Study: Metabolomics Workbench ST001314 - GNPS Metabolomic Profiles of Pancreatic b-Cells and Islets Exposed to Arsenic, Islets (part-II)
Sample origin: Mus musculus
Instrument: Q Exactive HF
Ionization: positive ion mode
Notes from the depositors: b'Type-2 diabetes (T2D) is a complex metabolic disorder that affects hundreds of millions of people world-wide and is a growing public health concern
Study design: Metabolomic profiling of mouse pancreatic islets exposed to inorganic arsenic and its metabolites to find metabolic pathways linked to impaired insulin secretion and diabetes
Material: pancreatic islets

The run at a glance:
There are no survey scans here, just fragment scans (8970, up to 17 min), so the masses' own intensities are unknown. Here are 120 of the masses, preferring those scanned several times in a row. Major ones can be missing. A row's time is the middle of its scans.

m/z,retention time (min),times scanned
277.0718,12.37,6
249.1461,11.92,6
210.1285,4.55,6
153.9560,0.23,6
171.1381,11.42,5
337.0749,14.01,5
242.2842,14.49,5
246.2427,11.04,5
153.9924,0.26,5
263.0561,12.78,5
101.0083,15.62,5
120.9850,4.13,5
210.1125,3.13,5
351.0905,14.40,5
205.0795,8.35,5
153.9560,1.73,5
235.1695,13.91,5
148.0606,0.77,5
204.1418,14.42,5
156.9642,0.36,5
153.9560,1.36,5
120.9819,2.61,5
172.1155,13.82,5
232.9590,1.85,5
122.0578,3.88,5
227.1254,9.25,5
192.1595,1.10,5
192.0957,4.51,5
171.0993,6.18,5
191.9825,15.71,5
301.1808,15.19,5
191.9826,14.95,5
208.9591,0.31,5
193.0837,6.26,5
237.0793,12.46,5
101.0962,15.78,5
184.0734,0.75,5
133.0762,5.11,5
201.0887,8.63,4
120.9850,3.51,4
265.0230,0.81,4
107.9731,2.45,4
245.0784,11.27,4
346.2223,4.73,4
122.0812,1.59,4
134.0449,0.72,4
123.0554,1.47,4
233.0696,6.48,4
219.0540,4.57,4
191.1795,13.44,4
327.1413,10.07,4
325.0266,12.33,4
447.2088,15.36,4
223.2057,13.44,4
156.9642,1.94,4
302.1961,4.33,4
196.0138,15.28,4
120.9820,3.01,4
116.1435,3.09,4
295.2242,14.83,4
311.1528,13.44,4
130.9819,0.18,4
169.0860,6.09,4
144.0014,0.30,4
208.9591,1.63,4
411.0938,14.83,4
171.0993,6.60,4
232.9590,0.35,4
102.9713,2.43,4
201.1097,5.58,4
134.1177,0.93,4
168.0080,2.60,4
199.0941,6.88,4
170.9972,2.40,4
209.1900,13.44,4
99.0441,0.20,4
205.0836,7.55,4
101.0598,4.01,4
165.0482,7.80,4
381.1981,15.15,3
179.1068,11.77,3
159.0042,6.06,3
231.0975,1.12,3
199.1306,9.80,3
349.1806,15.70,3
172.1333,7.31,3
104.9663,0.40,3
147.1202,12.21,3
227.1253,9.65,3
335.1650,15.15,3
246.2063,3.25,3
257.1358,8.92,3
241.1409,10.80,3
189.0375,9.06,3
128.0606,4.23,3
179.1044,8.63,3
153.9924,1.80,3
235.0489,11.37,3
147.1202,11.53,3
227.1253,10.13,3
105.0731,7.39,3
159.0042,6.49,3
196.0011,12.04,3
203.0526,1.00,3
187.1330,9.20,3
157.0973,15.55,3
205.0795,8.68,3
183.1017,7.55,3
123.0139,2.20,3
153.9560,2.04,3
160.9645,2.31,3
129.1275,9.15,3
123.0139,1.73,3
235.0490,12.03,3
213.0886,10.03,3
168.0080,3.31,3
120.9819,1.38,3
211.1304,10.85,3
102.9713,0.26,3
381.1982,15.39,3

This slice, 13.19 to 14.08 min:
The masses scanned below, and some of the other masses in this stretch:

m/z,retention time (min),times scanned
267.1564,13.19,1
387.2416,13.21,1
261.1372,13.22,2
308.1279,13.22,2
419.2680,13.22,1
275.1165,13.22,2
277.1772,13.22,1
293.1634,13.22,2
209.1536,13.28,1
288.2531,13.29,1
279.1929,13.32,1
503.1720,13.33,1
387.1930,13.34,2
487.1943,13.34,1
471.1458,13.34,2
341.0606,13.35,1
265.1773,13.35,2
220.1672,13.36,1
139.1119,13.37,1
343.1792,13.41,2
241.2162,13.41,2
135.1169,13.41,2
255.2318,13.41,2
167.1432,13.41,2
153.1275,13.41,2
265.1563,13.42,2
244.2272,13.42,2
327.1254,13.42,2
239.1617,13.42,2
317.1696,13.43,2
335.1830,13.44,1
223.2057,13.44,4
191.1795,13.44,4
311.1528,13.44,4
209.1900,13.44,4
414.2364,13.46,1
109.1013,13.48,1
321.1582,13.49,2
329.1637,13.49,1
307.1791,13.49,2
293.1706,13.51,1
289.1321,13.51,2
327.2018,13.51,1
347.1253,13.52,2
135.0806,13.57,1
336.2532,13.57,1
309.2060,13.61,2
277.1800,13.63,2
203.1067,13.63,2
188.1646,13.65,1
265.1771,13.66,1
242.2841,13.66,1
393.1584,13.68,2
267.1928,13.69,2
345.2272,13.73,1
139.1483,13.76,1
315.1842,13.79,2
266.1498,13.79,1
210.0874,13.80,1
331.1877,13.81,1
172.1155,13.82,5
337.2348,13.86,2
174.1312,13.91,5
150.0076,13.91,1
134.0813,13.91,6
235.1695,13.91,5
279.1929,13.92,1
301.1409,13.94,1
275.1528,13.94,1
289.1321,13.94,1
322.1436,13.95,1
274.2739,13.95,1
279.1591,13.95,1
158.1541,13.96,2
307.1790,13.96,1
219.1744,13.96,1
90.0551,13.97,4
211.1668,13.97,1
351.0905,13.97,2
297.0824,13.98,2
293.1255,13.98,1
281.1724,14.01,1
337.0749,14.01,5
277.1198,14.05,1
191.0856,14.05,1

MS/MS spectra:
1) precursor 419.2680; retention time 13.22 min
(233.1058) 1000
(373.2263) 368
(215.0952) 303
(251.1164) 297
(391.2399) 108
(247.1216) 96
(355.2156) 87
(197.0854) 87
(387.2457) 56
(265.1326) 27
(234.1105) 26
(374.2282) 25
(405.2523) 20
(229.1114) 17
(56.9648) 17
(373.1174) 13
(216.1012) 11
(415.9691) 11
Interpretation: Neutral losses: C2H6O to 373.2263. Candidate ion formulas, none certain: C19H39N4O4S+, score 0.30. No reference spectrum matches.

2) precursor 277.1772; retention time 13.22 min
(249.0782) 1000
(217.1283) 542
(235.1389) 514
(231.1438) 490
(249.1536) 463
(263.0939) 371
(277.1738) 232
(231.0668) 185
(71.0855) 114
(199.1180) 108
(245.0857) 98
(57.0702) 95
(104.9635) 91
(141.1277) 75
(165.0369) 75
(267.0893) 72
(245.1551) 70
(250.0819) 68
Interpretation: No confident formula. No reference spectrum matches.

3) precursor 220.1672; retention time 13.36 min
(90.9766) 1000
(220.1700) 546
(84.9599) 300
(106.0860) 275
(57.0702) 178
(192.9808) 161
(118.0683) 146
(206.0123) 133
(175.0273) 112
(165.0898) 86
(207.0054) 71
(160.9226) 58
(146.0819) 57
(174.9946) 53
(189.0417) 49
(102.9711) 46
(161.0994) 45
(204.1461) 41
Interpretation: No confident formula. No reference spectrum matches.

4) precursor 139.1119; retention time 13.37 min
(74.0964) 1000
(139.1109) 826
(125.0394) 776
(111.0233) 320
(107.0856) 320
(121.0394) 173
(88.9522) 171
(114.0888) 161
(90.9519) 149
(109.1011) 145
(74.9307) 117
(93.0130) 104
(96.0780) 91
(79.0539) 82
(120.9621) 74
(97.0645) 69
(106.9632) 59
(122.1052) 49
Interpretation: Tentative composition C9H15O+.

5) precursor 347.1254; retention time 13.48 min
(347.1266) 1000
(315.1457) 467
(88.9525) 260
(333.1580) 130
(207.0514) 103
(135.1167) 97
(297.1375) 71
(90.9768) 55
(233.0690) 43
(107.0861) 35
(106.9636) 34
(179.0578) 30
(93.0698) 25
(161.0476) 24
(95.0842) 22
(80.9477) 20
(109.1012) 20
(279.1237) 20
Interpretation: No confident formula. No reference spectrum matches.

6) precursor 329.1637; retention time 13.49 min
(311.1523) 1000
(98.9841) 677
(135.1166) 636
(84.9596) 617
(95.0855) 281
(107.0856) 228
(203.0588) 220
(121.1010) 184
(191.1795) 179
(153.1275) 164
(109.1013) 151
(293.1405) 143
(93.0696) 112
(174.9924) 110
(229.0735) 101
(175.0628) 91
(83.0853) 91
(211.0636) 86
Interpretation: Neutral losses: H2O to 311.1523. No confident formula. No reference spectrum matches.

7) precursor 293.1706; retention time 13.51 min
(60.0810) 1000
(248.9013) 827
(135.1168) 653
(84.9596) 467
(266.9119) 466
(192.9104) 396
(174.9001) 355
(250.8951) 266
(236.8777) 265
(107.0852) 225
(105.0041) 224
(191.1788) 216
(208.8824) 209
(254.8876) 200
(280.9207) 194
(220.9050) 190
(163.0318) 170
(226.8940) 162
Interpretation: No confident formula. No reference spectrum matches.

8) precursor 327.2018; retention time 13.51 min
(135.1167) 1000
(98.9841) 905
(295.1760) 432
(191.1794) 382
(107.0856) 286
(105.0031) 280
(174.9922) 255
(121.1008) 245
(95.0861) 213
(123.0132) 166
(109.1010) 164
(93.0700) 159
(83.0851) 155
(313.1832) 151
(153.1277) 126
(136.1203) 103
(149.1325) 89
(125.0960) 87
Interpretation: Neutral losses: CH4O to 295.1760. No confident formula. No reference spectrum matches.

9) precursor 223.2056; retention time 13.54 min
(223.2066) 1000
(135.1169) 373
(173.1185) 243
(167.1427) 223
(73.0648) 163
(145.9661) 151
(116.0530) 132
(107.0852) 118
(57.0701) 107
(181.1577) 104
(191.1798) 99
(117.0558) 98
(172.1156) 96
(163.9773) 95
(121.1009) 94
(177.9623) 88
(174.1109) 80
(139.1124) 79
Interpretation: C15H27O+; most likely C15H26O as [M+H]+. No structure assigned. Estimated probability 0.75.
Assigned peaks:
  57.0701 C4H9+
  73.0648 C4H9O+
  107.0852 C8H11+
  121.1009 C9H13+
  135.1169 C10H15+ loss of C5H12O
  139.1124 C9H15O+ loss of C6H12
  167.1427 C11H19O+ loss of C4H8
  181.1577 C12H21O+ loss of C3H6
  191.1798 C14H23+ loss of CH4O
  223.2066 C15H27O+ precursor

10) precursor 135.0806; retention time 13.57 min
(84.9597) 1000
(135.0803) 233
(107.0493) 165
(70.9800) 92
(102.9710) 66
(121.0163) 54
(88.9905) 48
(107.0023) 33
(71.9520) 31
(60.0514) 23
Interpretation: Neutral losses: C2H4 to 107.0493. No confident formula. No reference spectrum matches.

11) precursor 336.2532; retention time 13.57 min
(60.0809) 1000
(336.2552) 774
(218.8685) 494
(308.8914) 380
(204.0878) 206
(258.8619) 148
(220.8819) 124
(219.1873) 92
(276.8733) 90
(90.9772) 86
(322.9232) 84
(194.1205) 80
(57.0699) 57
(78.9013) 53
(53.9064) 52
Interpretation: No confident formula. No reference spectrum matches.

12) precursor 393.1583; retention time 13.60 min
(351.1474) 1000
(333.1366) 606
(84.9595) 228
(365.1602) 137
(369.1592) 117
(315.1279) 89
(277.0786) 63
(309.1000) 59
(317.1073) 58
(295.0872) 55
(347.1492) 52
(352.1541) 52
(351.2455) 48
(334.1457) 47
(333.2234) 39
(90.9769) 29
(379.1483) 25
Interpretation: Neutral losses: C2H2O to 351.1474, C2H4O2 to 333.1366. No confident formula. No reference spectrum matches.

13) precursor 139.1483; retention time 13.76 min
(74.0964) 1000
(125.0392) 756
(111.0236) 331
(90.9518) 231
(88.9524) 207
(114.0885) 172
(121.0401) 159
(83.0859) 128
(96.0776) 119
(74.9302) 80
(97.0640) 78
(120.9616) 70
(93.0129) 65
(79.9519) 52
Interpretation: Neutral losses: C4H8 to 83.0859. No confident formula. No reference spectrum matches.

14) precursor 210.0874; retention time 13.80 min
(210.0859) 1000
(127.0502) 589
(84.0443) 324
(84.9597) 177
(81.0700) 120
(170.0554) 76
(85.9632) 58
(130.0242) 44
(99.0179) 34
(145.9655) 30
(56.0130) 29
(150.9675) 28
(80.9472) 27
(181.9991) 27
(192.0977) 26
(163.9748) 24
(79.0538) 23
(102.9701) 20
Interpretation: C9H12N3O3+; most likely C9H11N3O3 as [M+H]+. No structure assigned. Estimated probability 0.75.
Possible structures for C9H11N3O3 [M+H]+ (probability):
  0.37 1,3-bis(prop-2-enyl)-1,3,5-triazinane-2,4,6-trione, C=CCn1c(=O)[nH]c(=O)n(CC=C)c1=O
  0.16 4,6-bis(prop-2-enoxy)-1H-1,3,5-triazin-2-one, C=CCOc1nc(OCC=C)[nH]c(=O)n1
  0.47 none of these
Assigned peaks:
  56.0130 C2H2NO+
  81.0700 C6H9+
  84.0443 C4H6NO+
  99.0179 C3H3N2O2+
  127.0502 C5H7N2O2+ loss of C4H5NO
  130.0242 C3H4N3O3+ loss of C6H8
  170.0554 C6H8N3O3+ loss of C3H4
  210.0859 C9H12N3O3+ precursor

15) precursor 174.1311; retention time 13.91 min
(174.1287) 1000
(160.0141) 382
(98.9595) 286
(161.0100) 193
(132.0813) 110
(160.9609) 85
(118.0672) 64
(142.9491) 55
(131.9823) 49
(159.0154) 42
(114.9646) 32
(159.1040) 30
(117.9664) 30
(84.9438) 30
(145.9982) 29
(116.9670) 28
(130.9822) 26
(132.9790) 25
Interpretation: Neutral losses: C4H8 to 118.0672. No confident formula. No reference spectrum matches.

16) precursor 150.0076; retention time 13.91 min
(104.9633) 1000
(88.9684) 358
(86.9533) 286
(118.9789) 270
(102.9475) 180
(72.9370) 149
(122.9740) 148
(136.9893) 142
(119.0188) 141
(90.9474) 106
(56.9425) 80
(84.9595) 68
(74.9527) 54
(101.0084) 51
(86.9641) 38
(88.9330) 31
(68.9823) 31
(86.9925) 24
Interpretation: Likely inorganic or metal-containing ion. Estimated probability 0.80.

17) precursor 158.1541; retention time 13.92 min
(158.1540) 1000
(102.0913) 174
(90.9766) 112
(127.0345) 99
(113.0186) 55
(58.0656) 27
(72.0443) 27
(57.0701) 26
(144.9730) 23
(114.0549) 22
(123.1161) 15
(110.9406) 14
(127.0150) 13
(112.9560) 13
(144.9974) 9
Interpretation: Tentative composition C9H20NO+.

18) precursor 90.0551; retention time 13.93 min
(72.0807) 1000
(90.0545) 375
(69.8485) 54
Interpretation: Ion formula C3H8NO2+; adduct and structure open. A better scan would help confirm this.

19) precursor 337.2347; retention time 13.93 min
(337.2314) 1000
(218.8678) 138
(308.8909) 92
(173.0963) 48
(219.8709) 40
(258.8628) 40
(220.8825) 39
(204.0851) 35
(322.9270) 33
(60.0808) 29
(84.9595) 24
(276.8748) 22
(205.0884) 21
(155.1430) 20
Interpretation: Tentative composition C18H34NaO4+. A better scan would help confirm this.

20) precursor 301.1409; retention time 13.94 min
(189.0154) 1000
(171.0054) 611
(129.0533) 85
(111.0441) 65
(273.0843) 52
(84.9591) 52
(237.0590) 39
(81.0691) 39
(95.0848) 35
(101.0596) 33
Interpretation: Candidate ion formulas, none certain: C11H26O7P+, score 0.43; C16H22NaO4+, score 0.08. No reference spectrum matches.

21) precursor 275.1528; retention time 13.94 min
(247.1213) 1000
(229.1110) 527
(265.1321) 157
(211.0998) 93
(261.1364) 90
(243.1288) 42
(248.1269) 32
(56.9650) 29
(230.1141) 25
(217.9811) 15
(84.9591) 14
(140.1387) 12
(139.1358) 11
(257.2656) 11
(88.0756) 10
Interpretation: Likely metal adduct ion. Estimated probability 0.73.

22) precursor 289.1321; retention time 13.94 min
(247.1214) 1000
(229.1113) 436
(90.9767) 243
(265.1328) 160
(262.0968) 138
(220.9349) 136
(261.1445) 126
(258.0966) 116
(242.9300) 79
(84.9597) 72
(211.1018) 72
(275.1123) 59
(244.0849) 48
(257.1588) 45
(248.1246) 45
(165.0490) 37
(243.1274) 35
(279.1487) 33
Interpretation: Neutral losses: C2H2O to 247.1214, C2H4O2 to 229.1113. Candidate ion formulas, none certain: C11H21N4O3S+, score 0.10. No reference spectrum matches.

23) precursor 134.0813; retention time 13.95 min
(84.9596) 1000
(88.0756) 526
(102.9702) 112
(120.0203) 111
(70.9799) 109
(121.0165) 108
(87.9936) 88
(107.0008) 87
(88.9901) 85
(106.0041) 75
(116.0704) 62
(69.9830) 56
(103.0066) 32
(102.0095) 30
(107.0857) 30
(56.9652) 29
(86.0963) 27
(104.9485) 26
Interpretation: C5H12NO3+; most likely C5H11NO3 as [M+H]+. No structure assigned. Much of the strong signal is not assigned to this ion.

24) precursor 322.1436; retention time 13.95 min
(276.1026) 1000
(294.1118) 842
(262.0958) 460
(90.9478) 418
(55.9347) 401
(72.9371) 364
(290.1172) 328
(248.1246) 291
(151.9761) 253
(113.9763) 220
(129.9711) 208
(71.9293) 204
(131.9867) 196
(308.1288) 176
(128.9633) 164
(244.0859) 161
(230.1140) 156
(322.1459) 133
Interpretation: Tentative composition C20H20NO3+. Much of the strong signal is not assigned to this ion.

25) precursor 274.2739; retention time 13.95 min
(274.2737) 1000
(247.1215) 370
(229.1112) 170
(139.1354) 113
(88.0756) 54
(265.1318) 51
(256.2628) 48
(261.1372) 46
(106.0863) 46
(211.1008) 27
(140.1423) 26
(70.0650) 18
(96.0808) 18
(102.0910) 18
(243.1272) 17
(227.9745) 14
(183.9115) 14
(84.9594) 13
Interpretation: Ion formula C16H36NO2+; adduct and structure open.

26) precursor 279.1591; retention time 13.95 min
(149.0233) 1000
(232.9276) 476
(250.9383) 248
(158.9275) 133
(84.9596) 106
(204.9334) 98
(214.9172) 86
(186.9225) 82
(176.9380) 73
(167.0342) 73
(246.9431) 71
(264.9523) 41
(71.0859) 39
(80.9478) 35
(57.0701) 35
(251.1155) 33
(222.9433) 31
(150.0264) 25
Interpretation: C16H23O4+; most likely C16H22O4 as [M+H]+. No structure assigned. Estimated probability 0.70.
Possible structures for C16H22O4 [M+H]+ (probability):
  0.10 Octyl hydrogen phthalate, CCCCCCCCOC(=O)c1ccccc1C(=O)O
  0.10 Diisobutyl phthalate, CC(C)COC(=O)c1ccccc1C(=O)OCC(C)C
  0.07 MEHP, CCCCC(CC)COC(=O)c1ccccc1C(=O)O
  0.05 Dibutyl phthalate, CCCCOC(=O)c1ccccc1C(=O)OCCCC
  0.68 none of these
Assigned peaks:
  149.0233 C8H5O3+
  167.0342 C8H7O4+

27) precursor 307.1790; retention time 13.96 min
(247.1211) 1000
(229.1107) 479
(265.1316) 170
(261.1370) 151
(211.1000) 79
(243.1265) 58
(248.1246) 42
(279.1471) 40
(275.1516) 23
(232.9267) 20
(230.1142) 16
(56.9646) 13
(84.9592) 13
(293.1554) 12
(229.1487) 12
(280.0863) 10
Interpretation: Likely metal adduct ion. Estimated probability 0.58.

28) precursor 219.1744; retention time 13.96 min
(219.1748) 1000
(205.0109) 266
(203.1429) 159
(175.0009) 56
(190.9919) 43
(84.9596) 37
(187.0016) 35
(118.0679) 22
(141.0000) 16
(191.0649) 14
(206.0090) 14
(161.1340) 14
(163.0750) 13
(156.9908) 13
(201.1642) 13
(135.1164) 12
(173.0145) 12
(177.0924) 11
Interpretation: Tentative composition C15H23O+.

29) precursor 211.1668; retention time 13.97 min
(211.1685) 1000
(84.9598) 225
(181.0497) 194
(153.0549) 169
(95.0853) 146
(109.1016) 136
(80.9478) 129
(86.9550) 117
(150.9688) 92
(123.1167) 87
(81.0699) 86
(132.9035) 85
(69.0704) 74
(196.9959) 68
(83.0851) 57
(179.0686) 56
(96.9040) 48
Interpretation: No confident formula. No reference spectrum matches.

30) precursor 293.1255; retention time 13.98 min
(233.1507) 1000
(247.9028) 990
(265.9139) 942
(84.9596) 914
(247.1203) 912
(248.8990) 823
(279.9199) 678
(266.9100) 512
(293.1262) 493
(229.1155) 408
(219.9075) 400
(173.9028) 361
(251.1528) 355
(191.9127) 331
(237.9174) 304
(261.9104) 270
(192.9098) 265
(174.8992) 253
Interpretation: Neutral losses: CH2O2 to 247.1203. No confident formula. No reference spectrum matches.

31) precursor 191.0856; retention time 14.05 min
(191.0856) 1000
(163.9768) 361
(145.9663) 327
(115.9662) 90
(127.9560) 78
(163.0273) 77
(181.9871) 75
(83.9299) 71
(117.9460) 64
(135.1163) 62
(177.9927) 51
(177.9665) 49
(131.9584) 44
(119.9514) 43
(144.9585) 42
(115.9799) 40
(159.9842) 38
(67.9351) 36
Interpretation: No confident formula. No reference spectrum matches.

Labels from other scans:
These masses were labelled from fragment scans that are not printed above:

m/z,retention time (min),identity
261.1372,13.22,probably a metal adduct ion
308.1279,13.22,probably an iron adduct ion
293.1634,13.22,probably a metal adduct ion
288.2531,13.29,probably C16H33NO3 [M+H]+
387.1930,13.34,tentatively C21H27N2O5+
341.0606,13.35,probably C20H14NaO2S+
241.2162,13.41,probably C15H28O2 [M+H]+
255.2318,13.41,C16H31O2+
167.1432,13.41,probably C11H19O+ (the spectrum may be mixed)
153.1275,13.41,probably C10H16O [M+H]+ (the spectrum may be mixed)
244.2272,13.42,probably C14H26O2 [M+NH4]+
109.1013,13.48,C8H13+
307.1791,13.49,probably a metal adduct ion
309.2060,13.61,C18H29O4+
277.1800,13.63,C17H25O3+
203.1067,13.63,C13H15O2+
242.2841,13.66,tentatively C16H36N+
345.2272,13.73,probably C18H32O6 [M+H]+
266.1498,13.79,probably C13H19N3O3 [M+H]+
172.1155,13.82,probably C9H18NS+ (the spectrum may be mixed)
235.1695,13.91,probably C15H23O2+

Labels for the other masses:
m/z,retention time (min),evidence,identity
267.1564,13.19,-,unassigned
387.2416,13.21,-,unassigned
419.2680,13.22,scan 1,unassigned
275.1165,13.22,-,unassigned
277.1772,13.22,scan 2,unassigned
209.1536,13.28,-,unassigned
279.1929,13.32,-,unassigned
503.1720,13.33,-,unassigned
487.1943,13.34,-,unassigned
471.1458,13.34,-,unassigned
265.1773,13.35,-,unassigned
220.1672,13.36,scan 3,unassigned
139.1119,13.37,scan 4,tentatively C9H15O+
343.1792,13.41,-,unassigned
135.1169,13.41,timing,probably [M+H-H2O]+ of the molecule that gives 153.1275 (C10H16O)
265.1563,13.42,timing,probably [M+K]+ of the molecule that gives 244.2272 (C14H26O2)
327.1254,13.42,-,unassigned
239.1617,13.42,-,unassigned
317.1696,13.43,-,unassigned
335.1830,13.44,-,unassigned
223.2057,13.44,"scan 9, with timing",probably [M+H-H2O]+ of the molecule that gives 241.2162 (C15H28O2)
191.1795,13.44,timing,probably [M+H-2H2O]+ of the molecule that gives 244.2272 (C14H26O2)
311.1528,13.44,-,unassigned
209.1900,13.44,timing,probably [M+H-H2O]+ of the molecule that gives 244.2272 (C14H26O2)
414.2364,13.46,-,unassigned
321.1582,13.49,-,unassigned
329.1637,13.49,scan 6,unassigned
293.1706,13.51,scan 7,unassigned
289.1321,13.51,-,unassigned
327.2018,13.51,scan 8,unassigned
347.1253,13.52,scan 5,unassigned
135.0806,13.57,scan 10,unassigned
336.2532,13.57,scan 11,unassigned
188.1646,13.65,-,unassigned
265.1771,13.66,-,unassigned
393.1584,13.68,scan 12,unassigned
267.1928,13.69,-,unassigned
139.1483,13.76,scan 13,unassigned
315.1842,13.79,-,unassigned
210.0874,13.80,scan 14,probably C9H11N3O3 [M+H]+
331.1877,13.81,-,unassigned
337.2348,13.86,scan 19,tentatively C18H34NaO4+
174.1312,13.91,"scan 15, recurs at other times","unassigned (perhaps background, or a peak's tail)"
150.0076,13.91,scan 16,probably an inorganic or metal-containing ion
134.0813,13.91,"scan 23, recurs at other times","probably C5H11NO3 [M+H]+ (the spectrum may be mixed) (perhaps background, or a peak's tail)"
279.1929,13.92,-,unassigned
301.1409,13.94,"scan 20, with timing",probably [M+Na]+ of the molecule that gives 279.1591 (C16H22O4)
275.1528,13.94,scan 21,probably a metal adduct ion
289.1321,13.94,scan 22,unassigned
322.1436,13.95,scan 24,tentatively C20H20NO3+ (the spectrum may be mixed)
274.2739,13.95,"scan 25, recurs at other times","probably C16H36NO2+ (perhaps background, or a peak's tail)"
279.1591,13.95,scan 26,probably C16H22O4 [M+H]+
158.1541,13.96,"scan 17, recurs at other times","tentatively C9H20NO+ (perhaps background, or a peak's tail)"
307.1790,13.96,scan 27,probably a metal adduct ion
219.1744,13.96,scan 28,tentatively C15H23O+
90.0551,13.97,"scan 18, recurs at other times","probably C3H8NO2+ (perhaps background, or a peak's tail)"
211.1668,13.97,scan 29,unassigned
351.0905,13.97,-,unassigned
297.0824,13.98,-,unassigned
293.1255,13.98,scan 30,unassigned
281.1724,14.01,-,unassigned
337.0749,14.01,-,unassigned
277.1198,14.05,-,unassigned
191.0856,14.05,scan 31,unassigned

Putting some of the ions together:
- At 13.41 min, 2 masses probably come from one molecule, C15H28O2: 241.2162 [M+H]+ and 223.2057 [M+H-H2O]+.
- At 13.41 min, 2 masses probably come from one molecule, C10H16O: 153.1275 [M+H]+ and 135.1169 [M+H-H2O]+.
- At 13.42 min, 4 masses probably come from one molecule, C14H26O2: 244.2272 [M+NH4]+, 265.1563 [M+K]+, 209.1900 [M+H-H2O]+ and 191.1795 [M+H-2H2O]+.
- At 13.95 min, 2 masses probably come from one molecule, C16H22O4: 279.1591 [M+H]+ and 301.1409 [M+Na]+.